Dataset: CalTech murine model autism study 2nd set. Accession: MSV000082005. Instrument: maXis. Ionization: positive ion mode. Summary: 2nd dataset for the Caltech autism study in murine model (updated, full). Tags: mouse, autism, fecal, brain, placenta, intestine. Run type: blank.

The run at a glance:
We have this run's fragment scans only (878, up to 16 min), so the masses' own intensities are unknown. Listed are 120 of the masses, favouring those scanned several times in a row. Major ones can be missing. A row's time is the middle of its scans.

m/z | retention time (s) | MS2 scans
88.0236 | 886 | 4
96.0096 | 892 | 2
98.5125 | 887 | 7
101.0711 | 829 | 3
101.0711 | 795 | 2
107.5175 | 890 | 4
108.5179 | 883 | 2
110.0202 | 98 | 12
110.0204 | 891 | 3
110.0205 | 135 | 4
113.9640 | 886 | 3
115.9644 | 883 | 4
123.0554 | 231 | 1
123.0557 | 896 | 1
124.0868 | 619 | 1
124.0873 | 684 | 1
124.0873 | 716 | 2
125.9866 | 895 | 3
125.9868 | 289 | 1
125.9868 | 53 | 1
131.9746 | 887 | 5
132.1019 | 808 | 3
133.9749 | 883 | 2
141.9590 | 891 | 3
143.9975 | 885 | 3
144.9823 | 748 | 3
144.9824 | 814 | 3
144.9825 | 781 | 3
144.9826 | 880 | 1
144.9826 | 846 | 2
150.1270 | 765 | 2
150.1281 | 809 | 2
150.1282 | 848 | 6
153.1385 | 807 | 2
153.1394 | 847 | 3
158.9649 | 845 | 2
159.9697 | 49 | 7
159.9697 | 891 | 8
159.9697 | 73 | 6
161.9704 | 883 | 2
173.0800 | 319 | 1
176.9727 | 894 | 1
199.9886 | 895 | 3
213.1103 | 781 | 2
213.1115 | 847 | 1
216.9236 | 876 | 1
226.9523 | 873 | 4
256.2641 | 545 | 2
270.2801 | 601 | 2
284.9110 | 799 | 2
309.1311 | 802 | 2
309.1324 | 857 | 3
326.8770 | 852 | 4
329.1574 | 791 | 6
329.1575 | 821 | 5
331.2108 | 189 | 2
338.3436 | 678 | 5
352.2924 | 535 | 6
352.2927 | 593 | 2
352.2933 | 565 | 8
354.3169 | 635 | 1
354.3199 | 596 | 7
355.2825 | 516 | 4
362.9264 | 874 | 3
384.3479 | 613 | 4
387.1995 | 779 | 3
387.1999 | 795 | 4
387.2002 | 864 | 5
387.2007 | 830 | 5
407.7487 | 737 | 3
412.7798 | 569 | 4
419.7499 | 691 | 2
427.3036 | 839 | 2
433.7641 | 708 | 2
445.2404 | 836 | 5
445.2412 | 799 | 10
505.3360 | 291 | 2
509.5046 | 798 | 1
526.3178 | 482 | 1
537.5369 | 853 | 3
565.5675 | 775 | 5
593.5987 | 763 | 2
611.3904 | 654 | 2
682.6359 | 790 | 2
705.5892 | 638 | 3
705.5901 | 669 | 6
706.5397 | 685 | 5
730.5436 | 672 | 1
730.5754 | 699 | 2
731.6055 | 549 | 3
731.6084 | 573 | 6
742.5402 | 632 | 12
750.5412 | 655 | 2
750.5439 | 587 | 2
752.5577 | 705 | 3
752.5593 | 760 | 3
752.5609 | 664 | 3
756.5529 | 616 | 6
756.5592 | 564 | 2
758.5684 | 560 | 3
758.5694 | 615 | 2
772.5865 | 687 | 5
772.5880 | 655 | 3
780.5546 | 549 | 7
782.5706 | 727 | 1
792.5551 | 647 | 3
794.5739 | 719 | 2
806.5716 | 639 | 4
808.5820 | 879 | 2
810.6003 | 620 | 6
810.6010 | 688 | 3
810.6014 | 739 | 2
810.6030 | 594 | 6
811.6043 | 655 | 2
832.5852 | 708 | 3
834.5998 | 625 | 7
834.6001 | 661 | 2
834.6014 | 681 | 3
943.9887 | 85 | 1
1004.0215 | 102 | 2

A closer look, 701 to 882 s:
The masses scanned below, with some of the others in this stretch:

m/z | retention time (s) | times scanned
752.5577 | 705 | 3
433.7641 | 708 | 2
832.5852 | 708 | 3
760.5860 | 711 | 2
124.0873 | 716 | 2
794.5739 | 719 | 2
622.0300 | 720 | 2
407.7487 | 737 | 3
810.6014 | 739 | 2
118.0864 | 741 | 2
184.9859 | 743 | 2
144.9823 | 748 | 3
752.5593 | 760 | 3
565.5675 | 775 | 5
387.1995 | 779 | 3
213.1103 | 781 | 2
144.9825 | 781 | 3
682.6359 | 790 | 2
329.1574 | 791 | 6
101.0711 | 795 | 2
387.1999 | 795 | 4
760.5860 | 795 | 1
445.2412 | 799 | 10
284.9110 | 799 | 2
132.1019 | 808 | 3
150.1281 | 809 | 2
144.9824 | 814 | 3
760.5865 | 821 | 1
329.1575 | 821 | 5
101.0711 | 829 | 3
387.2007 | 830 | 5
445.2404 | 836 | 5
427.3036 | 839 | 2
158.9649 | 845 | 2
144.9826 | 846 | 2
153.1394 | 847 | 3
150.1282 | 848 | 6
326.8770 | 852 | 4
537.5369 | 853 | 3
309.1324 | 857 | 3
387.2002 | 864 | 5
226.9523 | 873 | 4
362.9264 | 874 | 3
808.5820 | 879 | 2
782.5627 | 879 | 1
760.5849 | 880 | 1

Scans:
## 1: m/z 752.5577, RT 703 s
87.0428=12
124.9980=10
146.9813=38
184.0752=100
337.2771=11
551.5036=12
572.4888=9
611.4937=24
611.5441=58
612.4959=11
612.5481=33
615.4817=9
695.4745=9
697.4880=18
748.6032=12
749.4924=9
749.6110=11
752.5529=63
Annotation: Composition C41H80NNaO7P+; not identified further. Another ion of the same compound would help confirm this.

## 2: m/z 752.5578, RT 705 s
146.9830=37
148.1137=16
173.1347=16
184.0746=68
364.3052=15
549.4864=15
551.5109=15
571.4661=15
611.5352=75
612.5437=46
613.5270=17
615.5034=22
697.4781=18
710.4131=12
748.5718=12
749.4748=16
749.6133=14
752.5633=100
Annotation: Composition C41H80NNaO7P+; not identified further. Another ion of the same compound would help confirm this.

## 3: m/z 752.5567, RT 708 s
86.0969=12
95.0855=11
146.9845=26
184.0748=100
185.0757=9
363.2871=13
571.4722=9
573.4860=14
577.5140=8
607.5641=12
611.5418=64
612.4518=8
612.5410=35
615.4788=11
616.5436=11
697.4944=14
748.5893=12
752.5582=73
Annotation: Losses from the precursor: C2H8NO4P to 611.5418. Best ion formula, uncertain: C43H79NO7P+.

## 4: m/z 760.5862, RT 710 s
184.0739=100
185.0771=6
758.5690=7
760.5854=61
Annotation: phosphatidylcholine; PC 34:1; C42H82NO8P; [M+H]+.

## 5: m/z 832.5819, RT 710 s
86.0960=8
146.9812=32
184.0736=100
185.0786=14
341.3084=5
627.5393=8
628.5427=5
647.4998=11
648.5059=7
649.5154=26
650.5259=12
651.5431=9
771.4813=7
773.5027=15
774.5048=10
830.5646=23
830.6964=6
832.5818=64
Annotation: Best ion formula, uncertain: C46H84NNaO8P+.

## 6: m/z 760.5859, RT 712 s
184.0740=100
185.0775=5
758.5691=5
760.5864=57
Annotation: PC 34:1, C42H82NO8P, [M+H]+; phosphatidylcholine by its class-specific fragments.

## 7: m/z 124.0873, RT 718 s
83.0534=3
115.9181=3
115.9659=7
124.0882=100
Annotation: Best ion formula, uncertain: C6H10N3+.

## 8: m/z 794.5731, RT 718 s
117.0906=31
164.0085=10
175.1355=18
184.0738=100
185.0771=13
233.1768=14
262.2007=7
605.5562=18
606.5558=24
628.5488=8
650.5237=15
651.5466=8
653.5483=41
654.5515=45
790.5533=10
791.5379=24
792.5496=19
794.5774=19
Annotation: Best ion formula, uncertain: C45H81NO8P+. Class: Glycerophospholipids.

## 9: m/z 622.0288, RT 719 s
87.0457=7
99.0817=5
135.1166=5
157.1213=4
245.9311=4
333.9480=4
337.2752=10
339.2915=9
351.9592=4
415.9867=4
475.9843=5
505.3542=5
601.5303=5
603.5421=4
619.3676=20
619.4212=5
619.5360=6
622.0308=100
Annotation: No confident match or formula.

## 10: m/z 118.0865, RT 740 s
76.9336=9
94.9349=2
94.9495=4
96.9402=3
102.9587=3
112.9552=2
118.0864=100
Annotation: Best ion formula, uncertain: C5H12NO2+. This scan alone may not settle the call.

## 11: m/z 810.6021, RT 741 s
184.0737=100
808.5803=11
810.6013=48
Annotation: Level 3: PC 38:4 | C46H84NO8P | [M+H]+.

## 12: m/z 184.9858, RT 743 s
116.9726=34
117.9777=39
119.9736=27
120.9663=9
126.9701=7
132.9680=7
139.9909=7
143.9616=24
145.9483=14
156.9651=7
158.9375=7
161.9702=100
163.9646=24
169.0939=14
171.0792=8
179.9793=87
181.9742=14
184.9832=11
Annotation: Reads as inorganic or metal-containing ion.

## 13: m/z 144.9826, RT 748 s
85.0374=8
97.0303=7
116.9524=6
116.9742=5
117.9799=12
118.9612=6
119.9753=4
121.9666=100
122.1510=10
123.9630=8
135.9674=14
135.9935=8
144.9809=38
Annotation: Reads as inorganic or metal-containing ion.

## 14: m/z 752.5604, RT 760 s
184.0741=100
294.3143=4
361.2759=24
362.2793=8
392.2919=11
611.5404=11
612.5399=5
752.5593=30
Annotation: Composition C43H79NO7P+; not identified further.

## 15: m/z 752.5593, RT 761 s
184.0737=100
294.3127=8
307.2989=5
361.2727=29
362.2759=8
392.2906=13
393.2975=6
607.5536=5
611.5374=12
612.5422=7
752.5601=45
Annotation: Composition C43H79NO7P+; not identified further. Class: Glycerophospholipids.

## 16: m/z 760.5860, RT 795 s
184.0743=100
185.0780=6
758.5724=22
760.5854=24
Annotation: Lipid: PC 34:1 (C42H82NO8P, [M+H]+). Sum composition; the individual chains are not resolved.

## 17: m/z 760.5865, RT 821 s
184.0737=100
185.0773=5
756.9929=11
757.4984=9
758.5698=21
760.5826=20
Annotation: [M+H]+ of PC 34:1, C42H82NO8P (rule-based lipid annotation).

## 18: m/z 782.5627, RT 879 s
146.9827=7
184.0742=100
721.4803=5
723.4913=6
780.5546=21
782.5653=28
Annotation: Best ion formula, uncertain: C42H82NNaO8P+. Another ion of the same compound would help confirm this.

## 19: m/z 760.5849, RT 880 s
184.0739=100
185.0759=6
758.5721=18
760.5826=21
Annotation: Lipid: PC 34:1 (C42H82NO8P, [M+H]+).

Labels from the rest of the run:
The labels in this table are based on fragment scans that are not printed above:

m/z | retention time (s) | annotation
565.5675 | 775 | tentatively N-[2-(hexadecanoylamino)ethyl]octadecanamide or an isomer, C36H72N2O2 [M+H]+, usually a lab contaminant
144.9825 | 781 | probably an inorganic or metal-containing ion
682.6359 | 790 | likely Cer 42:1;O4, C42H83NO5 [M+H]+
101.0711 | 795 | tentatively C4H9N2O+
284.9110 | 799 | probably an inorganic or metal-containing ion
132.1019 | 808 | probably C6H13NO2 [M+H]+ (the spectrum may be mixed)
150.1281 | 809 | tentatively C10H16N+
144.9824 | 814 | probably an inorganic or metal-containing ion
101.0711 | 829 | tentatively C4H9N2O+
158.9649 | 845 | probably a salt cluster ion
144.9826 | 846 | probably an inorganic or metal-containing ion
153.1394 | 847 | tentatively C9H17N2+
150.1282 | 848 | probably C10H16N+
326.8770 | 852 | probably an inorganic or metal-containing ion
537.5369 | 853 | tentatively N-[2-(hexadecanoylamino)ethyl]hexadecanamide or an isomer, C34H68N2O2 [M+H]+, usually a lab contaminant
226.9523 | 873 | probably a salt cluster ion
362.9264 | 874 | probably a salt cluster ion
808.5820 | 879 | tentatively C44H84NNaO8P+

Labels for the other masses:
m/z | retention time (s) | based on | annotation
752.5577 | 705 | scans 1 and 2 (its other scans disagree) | probably C41H80NNaO7P+
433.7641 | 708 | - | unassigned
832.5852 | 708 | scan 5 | tentatively C46H84NNaO8P+
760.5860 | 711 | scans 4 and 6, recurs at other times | PC 34:1, C42H82NO8P [M+H]+ (perhaps background, or a peak's tail)
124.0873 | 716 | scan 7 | tentatively C6H10N3+
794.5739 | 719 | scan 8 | tentatively C45H81NO8P+
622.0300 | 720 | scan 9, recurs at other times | unassigned (perhaps background, or a peak's tail)
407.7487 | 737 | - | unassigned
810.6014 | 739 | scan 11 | PC 38:4, C46H84NO8P [M+H]+
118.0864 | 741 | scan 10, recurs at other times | tentatively C5H12NO2+ (perhaps background, or a peak's tail)
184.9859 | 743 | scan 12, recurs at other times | probably an inorganic or metal-containing ion (perhaps background, or a peak's tail)
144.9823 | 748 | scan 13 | probably an inorganic or metal-containing ion
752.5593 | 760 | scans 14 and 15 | C43H79NO7P+
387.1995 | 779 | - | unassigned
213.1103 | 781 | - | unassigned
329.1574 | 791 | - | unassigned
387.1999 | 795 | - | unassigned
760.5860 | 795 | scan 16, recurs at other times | PC 34:1, C42H82NO8P [M+H]+ (perhaps background, or a peak's tail)
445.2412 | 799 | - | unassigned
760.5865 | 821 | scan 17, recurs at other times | PC 34:1, C42H82NO8P [M+H]+ (perhaps background, or a peak's tail)
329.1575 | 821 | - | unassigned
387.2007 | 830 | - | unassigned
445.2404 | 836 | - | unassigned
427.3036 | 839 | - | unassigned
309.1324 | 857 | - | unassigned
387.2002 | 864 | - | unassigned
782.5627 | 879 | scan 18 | tentatively C42H82NNaO8P+
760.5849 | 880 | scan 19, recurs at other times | PC 34:1, C42H82NO8P [M+H]+ (perhaps background, or a peak's tail)